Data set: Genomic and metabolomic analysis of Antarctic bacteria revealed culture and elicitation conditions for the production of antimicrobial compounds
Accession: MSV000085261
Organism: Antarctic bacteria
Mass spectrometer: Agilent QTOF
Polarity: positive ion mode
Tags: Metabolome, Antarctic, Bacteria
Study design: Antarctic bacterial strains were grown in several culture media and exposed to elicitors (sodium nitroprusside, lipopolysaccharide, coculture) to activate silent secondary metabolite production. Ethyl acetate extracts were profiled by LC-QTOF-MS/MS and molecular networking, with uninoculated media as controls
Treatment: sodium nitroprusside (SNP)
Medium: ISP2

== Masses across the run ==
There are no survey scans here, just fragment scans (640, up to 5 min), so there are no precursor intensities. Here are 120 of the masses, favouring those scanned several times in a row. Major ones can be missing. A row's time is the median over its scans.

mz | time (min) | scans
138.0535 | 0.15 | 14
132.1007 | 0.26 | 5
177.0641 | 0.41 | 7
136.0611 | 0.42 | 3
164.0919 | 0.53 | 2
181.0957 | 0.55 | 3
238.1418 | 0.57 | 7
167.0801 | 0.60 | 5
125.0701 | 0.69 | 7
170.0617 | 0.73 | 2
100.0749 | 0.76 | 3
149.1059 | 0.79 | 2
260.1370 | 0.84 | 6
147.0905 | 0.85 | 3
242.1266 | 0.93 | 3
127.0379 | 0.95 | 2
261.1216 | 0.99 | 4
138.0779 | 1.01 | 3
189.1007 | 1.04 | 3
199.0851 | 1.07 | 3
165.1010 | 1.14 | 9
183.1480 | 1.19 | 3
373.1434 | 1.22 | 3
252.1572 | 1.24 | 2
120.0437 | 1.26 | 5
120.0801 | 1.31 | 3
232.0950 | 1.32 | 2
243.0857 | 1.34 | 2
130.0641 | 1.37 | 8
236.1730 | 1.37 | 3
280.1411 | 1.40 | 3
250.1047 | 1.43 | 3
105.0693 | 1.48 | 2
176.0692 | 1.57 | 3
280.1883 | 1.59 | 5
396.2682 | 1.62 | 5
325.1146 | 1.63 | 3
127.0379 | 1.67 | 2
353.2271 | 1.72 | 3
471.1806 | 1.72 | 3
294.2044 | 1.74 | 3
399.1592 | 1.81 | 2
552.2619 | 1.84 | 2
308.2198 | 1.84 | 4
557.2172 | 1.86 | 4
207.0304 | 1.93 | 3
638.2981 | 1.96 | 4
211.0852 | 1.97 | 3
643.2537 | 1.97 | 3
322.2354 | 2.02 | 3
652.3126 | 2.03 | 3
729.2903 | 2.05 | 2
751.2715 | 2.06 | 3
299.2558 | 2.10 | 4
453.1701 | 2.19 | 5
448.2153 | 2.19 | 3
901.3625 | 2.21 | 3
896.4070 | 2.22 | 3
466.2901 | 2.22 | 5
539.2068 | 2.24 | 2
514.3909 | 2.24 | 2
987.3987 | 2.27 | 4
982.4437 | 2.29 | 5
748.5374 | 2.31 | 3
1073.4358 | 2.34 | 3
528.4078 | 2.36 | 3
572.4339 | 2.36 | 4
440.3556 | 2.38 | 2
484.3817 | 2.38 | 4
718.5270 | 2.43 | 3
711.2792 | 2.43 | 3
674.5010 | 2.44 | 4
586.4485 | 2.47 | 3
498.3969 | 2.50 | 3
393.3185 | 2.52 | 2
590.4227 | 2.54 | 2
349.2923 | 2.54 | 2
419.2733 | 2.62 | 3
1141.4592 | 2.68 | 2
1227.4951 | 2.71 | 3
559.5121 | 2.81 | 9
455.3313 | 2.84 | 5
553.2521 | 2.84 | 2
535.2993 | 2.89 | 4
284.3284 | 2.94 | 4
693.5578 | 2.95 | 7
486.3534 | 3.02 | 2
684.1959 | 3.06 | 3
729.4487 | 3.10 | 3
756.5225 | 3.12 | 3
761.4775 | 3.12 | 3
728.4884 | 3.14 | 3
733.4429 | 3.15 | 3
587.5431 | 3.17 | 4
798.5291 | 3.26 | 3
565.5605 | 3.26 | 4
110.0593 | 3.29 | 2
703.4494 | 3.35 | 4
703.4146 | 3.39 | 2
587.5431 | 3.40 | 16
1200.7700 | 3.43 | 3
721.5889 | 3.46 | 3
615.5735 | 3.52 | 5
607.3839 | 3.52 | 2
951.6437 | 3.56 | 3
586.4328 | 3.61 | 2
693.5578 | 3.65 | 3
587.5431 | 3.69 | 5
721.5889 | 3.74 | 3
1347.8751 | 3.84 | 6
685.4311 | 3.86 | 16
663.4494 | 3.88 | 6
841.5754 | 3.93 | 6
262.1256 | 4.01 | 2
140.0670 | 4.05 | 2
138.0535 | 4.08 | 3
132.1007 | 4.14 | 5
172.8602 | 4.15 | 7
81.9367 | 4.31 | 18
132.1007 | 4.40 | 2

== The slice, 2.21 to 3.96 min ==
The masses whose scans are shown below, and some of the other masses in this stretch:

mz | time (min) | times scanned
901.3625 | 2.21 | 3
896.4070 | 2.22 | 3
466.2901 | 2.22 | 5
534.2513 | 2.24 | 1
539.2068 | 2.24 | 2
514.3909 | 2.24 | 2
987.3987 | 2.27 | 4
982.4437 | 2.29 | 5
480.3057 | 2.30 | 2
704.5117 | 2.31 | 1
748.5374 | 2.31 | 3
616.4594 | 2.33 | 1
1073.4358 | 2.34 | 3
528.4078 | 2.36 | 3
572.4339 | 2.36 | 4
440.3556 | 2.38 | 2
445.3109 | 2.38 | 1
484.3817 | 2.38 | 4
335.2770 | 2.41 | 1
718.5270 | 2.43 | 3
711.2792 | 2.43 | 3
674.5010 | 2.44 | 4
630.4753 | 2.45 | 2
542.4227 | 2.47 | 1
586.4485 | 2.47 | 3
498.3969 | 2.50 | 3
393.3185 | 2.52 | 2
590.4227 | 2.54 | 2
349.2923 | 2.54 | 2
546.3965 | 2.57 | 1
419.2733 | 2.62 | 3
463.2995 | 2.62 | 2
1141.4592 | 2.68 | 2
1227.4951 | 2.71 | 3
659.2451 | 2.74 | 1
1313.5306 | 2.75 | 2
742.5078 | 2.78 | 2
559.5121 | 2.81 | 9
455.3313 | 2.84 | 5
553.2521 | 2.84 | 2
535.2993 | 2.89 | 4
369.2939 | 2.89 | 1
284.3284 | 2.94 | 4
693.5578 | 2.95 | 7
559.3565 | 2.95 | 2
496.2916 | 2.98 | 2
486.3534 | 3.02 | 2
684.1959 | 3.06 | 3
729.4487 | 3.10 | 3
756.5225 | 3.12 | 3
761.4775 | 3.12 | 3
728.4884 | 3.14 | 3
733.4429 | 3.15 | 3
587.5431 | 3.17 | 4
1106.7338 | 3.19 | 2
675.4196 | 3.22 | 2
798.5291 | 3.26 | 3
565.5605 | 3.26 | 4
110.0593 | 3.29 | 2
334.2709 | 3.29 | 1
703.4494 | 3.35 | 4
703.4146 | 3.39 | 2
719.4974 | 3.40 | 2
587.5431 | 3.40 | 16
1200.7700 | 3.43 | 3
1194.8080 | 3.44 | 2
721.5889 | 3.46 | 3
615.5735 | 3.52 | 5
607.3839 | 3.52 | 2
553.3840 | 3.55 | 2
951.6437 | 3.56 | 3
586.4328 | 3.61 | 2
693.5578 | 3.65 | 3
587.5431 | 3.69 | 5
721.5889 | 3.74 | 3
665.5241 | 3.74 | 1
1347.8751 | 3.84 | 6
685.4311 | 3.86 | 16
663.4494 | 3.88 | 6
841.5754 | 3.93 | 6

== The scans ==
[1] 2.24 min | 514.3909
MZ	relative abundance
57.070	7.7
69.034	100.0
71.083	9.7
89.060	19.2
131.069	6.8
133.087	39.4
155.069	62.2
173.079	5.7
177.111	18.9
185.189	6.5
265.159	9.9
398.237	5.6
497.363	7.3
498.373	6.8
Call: [M+NH4]+ of C25H52O9; best candidate, uncertain: CCCCCCCCCOCCOCCOCCOCCOCCOCCOCCOCCO. A better scan would help confirm this.
Candidates for C25H52O9 [M+NH4]+, with the chance of each: 62% CCCCCCCCCOCCOCCOCCOCCOCCOCCOCCOCCO; 38% none of these

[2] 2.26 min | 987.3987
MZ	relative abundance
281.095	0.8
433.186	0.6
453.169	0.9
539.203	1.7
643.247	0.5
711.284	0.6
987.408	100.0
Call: Likely formula C44H68O23 ([M+Na]+, ion C44H68NaO23+). Class: Carboxylic acids and derivatives. A better scan would help confirm this.
Candidates for C44H68O23 [M+Na]+, with the chance of each: 18% CC(O)CC(=O)OC(C)CC(=O)OC(C)CC(=O)OC(C)CC(=O)OC(C)CC(=O)OC(C)CC(=O)OC(C)CC(=O)OC(C)CC(=O)OC(C)CC(=O)OC(C)CC(=O)OC(C)CC(=O)O (in silico); 82% none of these

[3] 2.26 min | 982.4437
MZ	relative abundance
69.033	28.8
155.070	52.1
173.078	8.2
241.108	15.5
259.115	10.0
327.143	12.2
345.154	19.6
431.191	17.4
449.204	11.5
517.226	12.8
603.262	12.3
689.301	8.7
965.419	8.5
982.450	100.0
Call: Comes out with scan 2, and together they fit one molecule, C44H68O23, as [M+Na]+ there and [M+NH4]+ here. So this ion is probably C44H72NO23+.

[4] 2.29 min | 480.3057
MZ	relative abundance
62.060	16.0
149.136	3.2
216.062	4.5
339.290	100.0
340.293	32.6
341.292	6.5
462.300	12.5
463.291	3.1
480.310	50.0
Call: Assigned ions: 462.300 C23H45NO6P+, 339.290 C21H39O3+, 216.062 C5H15NO6P+, 62.060 C2H8NO+. Lipid: LPE 18:1 (C23H46NO7P, [M+H]+).

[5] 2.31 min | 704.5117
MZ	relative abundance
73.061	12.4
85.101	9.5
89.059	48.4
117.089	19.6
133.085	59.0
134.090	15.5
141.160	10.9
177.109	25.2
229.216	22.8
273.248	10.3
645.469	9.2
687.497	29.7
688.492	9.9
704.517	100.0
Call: Likely formula C34H70O13 ([M+NH4]+, ion C34H74NO13+). A better scan would help confirm this.
Candidates for C34H70O13 [M+NH4]+, with the chance of each: 25% CCCCCCCCCCOCCOCCOCCOCCOCCOCCOCCOCCOCCOCCOCCOCCO; 75% none of these

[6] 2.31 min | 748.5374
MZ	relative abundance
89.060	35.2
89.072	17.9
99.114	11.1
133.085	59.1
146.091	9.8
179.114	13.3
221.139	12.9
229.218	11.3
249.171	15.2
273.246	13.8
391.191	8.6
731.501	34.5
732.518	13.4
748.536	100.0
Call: Best ion formula, uncertain: C36H78NO14+. A better scan would help confirm this.

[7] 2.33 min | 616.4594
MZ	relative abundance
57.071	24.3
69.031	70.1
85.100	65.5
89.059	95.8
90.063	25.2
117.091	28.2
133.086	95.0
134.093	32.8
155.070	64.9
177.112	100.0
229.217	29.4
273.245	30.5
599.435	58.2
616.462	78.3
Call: Peaks explained: 177.112 C8H17O4+, 133.086 C6H13O3+, 89.059 C4H9O2+, 85.100 C6H13+. Best ion formula, uncertain: C30H66NO11+. Class: Organooxygen compounds.

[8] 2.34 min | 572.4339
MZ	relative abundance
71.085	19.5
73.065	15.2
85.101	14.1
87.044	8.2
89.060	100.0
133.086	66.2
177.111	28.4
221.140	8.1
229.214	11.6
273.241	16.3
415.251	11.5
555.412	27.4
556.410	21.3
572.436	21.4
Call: Assigned product ions: 133.086 C6H13O3+, 89.060 C4H9O2+. Tentatively CCCCCCCCCCOCCOCCOCCOCCOCCOCCOCCOCCOCCO or a related isomer (C28H58O10, [M+NH4]+). Class: Organooxygen compounds.

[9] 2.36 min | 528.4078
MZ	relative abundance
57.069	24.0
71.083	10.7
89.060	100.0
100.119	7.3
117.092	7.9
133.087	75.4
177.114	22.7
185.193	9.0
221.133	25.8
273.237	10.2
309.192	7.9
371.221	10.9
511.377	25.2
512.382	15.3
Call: Assigned product ions: 511.377 C26H55O9+, 221.133 C17H17+, 133.087 C6H13O3+, 89.060 C4H9O2+. Ion formula C26H58NO9+; adduct and structure open. Class: Organooxygen compounds.

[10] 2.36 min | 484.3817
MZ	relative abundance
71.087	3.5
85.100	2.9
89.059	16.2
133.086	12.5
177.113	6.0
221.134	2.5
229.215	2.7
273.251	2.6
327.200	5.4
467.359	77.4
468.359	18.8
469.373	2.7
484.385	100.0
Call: Fragment formulas: 467.359 C24H51O8+, 327.200 C14H31O8+, 177.113 C8H17O4+, 133.086 C6H13O3+, 89.059 C4H9O2+, 71.087 C5H11+. Tentatively CCCCCCCCCCOCCOCCOCCOCCOCCOCCOCCO or a related isomer (C24H50O8, [M+NH4]+). Class: Organooxygen compounds.

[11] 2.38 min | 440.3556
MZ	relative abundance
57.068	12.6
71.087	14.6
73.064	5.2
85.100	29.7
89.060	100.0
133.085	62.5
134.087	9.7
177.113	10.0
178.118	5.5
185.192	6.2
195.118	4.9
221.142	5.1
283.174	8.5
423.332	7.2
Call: Tentatively CCCCCCCCCCOCCOCCOCCOCCOCCOCCO or a related isomer (C22H46O7, [M+NH4]+). Class: Organooxygen compounds.

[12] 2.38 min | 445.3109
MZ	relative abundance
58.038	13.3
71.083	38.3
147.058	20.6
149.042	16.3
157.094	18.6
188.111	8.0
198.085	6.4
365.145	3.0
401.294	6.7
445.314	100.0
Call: Elutes with scan 11, and together they fit one molecule, C22H46O7, as [M+NH4]+ there and [M+Na]+ here. So this ion is probably C22H46NaO7+.

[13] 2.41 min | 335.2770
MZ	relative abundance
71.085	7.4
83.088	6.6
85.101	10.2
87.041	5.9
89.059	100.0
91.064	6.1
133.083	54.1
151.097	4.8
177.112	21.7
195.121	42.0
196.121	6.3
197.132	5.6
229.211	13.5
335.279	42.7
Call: Tentatively 2-[2-[2-(2-decoxyethoxy)ethoxy]ethoxy]ethanol, CCCCCCCCCCOCCOCCOCCOCCO or a related isomer (C18H38O5, [M+H]+). Class: Organooxygen compounds.

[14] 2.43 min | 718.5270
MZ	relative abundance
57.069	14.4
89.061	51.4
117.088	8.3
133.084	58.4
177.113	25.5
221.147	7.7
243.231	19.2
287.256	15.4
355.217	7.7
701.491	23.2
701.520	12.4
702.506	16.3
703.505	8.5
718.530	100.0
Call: Tentatively CCCCCCCCCCCOCCOCCOCCOCCOCCOCCOCCOCCOCCOCCOCCOCCO or a related isomer (C35H72O13, [M+NH4]+). A better scan would help confirm this.

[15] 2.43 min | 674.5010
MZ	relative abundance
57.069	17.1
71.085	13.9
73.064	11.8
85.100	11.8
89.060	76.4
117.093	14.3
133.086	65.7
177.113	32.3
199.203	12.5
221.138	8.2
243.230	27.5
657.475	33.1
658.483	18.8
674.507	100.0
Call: Assigned ions: 657.475 C33H69O12+, 177.113 C8H17O4+, 133.086 C6H13O3+, 89.060 C4H9O2+. Tentatively CCCCCCCCCCCOCCOCCOCCOCCOCCOCCOCCOCCOCCOCCOCCO or a related isomer (C33H68O12, [M+NH4]+). Class: Organooxygen compounds.

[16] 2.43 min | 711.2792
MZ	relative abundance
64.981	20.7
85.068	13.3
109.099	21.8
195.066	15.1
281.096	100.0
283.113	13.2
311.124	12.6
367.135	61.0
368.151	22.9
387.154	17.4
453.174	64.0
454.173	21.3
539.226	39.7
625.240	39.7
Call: Ion formula C32H48NaO16+; adduct and structure open. A better scan would help confirm this.

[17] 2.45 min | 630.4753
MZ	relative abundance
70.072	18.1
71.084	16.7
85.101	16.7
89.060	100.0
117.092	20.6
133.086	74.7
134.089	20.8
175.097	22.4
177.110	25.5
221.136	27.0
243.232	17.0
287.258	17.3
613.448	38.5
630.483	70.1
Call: Fragment formulas: 613.448 C31H65O11+, 133.086 C6H13O3+, 89.060 C4H9O2+. Likely formula C31H64O11 ([M+NH4]+, ion C31H68NO11+). Class: Organooxygen compounds.
Candidates for C31H64O11 [M+NH4]+, with the chance of each: 53% CCCCCCCCCCCOCCOCCOCCOCCOCCOCCOCCOCCOCCOCCO; 47% none of these

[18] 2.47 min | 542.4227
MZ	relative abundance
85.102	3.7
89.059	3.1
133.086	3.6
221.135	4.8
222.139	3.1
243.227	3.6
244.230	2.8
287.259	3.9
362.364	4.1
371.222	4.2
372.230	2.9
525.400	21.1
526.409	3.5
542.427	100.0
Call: Assigned ions: 525.400 C27H57O9+, 221.135 C10H21O5+, 133.086 C6H13O3+, 89.059 C4H9O2+, 85.102 C6H13+. Tentatively CCCCCCCCCCCOCCOCCOCCOCCOCCOCCOCCOCCO or a related isomer (C27H56O9, [M+NH4]+). Class: Organooxygen compounds.
Candidates for C27H56O9 [M+NH4]+, with the chance of each: 44% CCCCCCCCCCCOCCOCCOCCOCCOCCOCCOCCOCCO; 3% CC(C)CCCCCCCCOCCOCCOCCOCCOCCOCCOCCOCCO (in silico); 53% none of these

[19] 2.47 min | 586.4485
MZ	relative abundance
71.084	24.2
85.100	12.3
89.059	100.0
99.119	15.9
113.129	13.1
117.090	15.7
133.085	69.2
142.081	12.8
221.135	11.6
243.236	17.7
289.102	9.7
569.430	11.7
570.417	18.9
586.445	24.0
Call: Assigned ions: 570.417 C28H60NO10+, 133.085 C6H13O3+, 89.059 C4H9O2+, 71.084 C5H11+. Likely formula C29H60O10 ([M+NH4]+, ion C29H64NO10+). Class: Organooxygen compounds.
Candidates for C29H60O10 [M+NH4]+, with the chance of each: 44% CCCCCCCCCCCOCCOCCOCCOCCOCCOCCOCCOCCOCCO; 11% CCCCCCOCCOCCOCCOCCOCCOCCOCCOCCOCCOCCCCC; 3% CCCCCCCCCCCCCOCOCOCCOCCOCCOCCOCCOCCOCCO; 42% none of these

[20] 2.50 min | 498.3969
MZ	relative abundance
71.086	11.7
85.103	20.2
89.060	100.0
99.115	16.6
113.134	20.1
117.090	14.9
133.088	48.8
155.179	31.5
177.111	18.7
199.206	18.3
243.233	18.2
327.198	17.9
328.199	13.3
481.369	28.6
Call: Assigned product ions: 481.369 C25H53O8+, 243.233 C15H31O2+, 199.206 C13H27O+, 177.111 C8H17O4+, 155.179 C11H23+, 89.060 C4H9O2+. Ion formula C25H56NO8+; adduct and structure open. Class: Organooxygen compounds.

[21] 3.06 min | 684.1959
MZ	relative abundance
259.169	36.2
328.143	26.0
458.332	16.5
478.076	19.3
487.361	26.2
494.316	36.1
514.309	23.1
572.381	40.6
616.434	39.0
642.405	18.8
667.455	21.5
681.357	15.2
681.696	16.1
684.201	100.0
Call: Likely siloxane background ion. A better scan would help confirm this.

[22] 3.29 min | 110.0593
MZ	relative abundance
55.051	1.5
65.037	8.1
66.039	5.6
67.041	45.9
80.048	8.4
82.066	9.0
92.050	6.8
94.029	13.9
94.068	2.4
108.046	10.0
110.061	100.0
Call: Fragments: 94.029 C5H4NO+, 82.066 C5H8N+, 80.048 C5H6N+. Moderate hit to 6-Methyl-3-hydroxypyridine, Cc1ccc(O)cn1; C6H7NO as [M+H]+. The formula is firmer than the structure.

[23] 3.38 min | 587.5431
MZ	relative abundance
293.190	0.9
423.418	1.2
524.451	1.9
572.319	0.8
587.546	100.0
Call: Ion formula C36H72N2NaO2+; adduct and structure open. Another ion of the same compound would help confirm this.

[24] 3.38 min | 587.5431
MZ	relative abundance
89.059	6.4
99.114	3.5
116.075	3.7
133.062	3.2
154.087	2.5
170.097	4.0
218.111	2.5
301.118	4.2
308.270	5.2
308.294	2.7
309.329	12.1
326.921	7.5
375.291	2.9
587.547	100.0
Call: Ion formula C36H72N2NaO2+; adduct and structure open. Another ion of the same compound would help confirm this.

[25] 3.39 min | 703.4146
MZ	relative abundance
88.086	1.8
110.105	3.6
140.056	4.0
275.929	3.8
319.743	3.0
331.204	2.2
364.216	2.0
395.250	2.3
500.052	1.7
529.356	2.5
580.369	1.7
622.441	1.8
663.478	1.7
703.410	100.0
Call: By mass alone: 88.086 C3H10N3+.

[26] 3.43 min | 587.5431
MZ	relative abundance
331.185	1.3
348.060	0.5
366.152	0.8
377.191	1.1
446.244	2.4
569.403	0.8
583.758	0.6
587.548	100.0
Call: Ion formula C36H72N2NaO2+; adduct and structure open. Another ion of the same compound would help confirm this.

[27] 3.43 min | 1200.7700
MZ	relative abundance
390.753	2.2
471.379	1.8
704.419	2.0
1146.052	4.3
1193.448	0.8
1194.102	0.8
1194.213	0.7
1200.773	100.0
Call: Best ion formula, uncertain: C73H108NaO12+. What was isolated is the M+1 isotope of that ion.

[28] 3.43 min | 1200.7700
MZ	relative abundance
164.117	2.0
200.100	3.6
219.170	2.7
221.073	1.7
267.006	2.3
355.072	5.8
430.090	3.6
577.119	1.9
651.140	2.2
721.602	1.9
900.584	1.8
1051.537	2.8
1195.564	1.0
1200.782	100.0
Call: Likely Antioxidant 1010, CC(C)(C)c1cc(CCC(=O)OCC(COC(=O)CCc2cc(C(C)(C)C)c(O)c(C(C)(C)C)c2)(COC(=O)CCc2cc(C(C)(C)C)c(O)c(C(C)(C)C)c2)COC(=O)CCc2cc(C(C)(C)C)c(O)c(C(C)(C)C)c2)cc(C(C)(C)C)c1O (C73H108O12, [M+Na]+). Class: Carboxylic acids and derivatives. What was isolated is the M+1 isotope of that ion.

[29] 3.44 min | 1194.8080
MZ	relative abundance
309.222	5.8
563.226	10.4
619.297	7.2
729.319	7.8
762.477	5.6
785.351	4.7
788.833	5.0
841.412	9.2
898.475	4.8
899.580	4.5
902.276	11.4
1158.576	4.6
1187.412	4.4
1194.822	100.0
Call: Best ion formula, uncertain: C73H112NO12+. Another ion of the same compound would help confirm this.

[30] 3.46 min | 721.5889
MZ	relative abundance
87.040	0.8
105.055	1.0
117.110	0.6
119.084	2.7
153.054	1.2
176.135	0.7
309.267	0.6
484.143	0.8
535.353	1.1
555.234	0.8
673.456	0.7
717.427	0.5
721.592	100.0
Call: Best ion formula, uncertain: C51H77O2+. A better scan would help confirm this.

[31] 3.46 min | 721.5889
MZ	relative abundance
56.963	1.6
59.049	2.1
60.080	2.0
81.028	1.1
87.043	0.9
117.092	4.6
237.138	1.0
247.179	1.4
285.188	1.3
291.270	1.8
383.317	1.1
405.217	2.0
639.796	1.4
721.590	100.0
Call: Best ion formula, uncertain: C51H77O2+. A better scan would help confirm this.

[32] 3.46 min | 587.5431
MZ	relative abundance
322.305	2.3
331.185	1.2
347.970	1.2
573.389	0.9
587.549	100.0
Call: Best ion formula, uncertain: C36H72N2NaO2+. Another ion of the same compound would help confirm this.

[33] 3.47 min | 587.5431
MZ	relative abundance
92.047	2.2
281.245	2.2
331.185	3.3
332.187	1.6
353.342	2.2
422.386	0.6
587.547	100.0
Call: Best ion formula, uncertain: C36H72N2NaO2+. Another ion of the same compound would help confirm this.

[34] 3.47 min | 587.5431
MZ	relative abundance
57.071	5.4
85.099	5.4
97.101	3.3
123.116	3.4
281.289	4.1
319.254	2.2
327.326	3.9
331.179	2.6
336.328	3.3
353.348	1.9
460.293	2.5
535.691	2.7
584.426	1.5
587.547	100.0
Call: Best ion formula, uncertain: C36H72N2NaO2+. Another ion of the same compound would help confirm this.

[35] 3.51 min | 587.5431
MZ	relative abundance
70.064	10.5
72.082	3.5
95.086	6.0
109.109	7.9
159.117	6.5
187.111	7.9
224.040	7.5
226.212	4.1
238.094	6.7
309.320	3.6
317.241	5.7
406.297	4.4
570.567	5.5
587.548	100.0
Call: Best ion formula, uncertain: C36H72N2NaO2+. Another ion of the same compound would help confirm this.

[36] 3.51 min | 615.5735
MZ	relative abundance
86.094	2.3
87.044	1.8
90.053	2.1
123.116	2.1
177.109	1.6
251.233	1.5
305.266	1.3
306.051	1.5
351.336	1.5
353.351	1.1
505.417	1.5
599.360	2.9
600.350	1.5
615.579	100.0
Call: By mass alone: 90.053 C3H8NO2+, 87.044 C4H7O2+.

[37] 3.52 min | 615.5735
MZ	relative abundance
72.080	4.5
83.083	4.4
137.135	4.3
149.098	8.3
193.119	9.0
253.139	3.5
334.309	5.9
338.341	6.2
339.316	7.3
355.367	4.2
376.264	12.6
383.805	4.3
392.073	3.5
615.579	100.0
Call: By mass alone: 72.080 C4H10N+.

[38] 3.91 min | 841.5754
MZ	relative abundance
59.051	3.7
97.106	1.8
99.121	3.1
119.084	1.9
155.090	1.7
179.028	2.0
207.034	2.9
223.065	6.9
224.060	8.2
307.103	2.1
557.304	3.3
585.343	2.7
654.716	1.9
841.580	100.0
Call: No annotation.

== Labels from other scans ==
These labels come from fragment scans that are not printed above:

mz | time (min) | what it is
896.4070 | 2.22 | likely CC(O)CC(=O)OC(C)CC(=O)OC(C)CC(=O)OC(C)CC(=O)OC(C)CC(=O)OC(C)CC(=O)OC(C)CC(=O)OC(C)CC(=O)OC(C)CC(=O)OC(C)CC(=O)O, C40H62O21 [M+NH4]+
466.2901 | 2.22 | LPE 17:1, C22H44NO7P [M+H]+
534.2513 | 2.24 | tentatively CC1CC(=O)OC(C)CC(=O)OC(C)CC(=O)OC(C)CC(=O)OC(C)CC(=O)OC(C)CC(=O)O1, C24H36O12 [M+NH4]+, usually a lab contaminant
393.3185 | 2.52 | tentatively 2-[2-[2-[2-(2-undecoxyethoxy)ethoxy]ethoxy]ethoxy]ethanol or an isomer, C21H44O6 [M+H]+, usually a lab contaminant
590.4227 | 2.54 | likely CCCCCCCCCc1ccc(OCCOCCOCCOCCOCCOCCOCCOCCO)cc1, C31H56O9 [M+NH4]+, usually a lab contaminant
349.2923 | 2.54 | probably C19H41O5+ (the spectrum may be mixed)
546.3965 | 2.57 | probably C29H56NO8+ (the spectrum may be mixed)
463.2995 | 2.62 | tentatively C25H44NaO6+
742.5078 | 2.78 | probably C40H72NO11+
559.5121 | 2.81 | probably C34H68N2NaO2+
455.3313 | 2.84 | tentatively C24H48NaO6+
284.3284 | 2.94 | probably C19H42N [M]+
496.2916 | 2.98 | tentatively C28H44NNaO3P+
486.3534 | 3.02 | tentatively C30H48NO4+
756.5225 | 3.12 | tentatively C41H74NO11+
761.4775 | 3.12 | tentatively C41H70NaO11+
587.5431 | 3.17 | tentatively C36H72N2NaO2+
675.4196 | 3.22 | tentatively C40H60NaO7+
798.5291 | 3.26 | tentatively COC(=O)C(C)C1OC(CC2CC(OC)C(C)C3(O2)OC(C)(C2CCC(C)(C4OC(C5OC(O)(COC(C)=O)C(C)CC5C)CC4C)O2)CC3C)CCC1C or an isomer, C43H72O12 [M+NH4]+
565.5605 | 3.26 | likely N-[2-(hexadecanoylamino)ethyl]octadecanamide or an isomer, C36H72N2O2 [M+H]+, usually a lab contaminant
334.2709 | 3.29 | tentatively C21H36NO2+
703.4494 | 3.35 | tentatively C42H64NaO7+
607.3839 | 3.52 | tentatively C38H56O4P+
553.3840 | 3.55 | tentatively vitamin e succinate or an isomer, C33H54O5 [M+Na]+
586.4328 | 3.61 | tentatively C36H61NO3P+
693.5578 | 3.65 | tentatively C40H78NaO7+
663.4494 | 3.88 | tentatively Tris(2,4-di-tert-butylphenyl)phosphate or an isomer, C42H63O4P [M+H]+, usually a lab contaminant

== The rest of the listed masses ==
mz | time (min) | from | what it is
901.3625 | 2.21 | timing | probably [M+Na]+ of the molecule that gives 896.4070 (C40H62O21)
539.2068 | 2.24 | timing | probably [M+Na]+ of the molecule that gives 534.2513 (C24H36O12), usually a lab contaminant
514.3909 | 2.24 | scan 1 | tentatively CCCCCCCCCOCCOCCOCCOCCOCCOCCOCCOCCO, C25H52O9 [M+NH4]+, usually a lab contaminant
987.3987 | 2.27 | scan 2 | probably C44H68O23 [M+Na]+
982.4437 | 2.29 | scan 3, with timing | probably [M+NH4]+ of the molecule that gives 987.3987 (C44H68O23)
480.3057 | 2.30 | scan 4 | LPE 18:1, C23H46NO7P [M+H]+
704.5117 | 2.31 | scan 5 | probably C34H70O13 [M+NH4]+
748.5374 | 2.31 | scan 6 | tentatively C36H78NO14+
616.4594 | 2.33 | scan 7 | tentatively C30H66NO11+, in a PEG-type series, so probably a contaminant
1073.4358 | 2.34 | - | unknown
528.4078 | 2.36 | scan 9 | C26H58NO9+, in a PEG-type series, so probably a contaminant
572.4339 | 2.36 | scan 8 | tentatively CCCCCCCCCCOCCOCCOCCOCCOCCOCCOCCOCCOCCO or an isomer, C28H58O10 [M+NH4]+, usually a lab contaminant
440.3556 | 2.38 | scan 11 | tentatively CCCCCCCCCCOCCOCCOCCOCCOCCOCCO or an isomer, C22H46O7 [M+NH4]+, usually a lab contaminant
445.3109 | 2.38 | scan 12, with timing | probably [M+Na]+ of the molecule that gives 440.3556 (tentatively CCCCCCCCCCOCCOCCOCCOCCOCCOCCO or an isomer), usually a lab contaminant
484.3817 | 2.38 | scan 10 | tentatively CCCCCCCCCCOCCOCCOCCOCCOCCOCCOCCO or an isomer, C24H50O8 [M+NH4]+, usually a lab contaminant
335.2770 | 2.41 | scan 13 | tentatively 2-[2-[2-(2-decoxyethoxy)ethoxy]ethoxy]ethanol or an isomer, C18H38O5 [M+H]+, usually a lab contaminant
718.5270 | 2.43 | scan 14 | tentatively CCCCCCCCCCCOCCOCCOCCOCCOCCOCCOCCOCCOCCOCCOCCOCCO or an isomer, C35H72O13 [M+NH4]+, usually a lab contaminant
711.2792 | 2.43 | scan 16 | probably C32H48NaO16+
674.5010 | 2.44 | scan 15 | tentatively CCCCCCCCCCCOCCOCCOCCOCCOCCOCCOCCOCCOCCOCCOCCO or an isomer, C33H68O12 [M+NH4]+, usually a lab contaminant
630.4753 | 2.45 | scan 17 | probably C31H64O11 [M+NH4]+, in a PEG-type series, so probably a contaminant
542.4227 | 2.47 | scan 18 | tentatively CCCCCCCCCCCOCCOCCOCCOCCOCCOCCOCCOCCO or an isomer, C27H56O9 [M+NH4]+, usually a lab contaminant
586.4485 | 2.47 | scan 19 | probably C29H60O10 [M+NH4]+, in a PEG-type series, so probably a contaminant
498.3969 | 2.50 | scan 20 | C25H56NO8+, in a PEG-type series, so probably a contaminant
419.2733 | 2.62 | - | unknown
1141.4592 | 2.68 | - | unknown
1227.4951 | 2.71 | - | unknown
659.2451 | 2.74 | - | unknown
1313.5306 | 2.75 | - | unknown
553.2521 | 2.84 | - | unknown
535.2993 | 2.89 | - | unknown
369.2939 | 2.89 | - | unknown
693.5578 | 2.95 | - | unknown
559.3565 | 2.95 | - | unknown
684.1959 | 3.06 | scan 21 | probably a siloxane background ion
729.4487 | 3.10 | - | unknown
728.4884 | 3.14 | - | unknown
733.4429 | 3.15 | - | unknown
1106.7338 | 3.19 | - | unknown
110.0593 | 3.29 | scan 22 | tentatively 6-Methyl-3-hydroxypyridine or an isomer, C6H7NO [M+H]+
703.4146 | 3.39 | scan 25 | unknown
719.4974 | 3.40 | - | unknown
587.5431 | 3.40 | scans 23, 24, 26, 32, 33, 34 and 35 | probably C36H72N2NaO2+
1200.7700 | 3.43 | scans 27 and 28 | perhaps an isotope peak of C73H108NaO12+
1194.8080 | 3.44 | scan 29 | tentatively C73H112NO12+
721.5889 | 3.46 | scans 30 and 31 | tentatively C51H77O2+
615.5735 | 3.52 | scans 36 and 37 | unknown
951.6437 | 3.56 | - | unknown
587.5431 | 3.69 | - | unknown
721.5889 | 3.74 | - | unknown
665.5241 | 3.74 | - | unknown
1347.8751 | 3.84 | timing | probably [2M+Na]+ of the molecule that gives 663.4494 (tentatively Tris(2,4-di-tert-butylphenyl)phosphate or an isomer), usually a lab contaminant
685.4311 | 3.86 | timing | probably [M+Na]+ of the molecule that gives 663.4494 (tentatively Tris(2,4-di-tert-butylphenyl)phosphate or an isomer), usually a lab contaminant
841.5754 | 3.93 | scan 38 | unknown

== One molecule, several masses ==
- At 2.22 min, 2 masses probably come from one molecule, likely CC(O)CC(=O)OC(C)CC(=O)OC(C)CC(=O)OC(C)CC(=O)OC(C)CC(=O)OC(C)CC(=O)OC(C)CC(=O)OC(C)CC(=O)OC(C)CC(=O)OC(C)CC(=O)O (C40H62O21): 896.4070 [M+NH4]+ and 901.3625 [M+Na]+.
- At 2.24 min, 2 masses probably come from one molecule, tentatively CC1CC(=O)OC(C)CC(=O)OC(C)CC(=O)OC(C)CC(=O)OC(C)CC(=O)OC(C)CC(=O)O1 (C24H36O12), usually a lab contaminant: 534.2513 [M+NH4]+ and 539.2068 [M+Na]+.
- At 2.27 min, 2 masses probably come from one molecule, C44H68O23: 987.3987 [M+Na]+ and 982.4437 [M+NH4]+.
- At 2.38 min, 2 masses probably come from one molecule, tentatively CCCCCCCCCCOCCOCCOCCOCCOCCOCCO or an isomer (C22H46O7), usually a lab contaminant: 440.3556 [M+NH4]+ and 445.3109 [M+Na]+.
- At 3.88 min, 3 masses probably come from one molecule, tentatively Tris(2,4-di-tert-butylphenyl)phosphate or an isomer (C42H63O4P), usually a lab contaminant: 663.4494 [M+H]+, 685.4311 [M+Na]+ and 1347.8751 [2M+Na]+.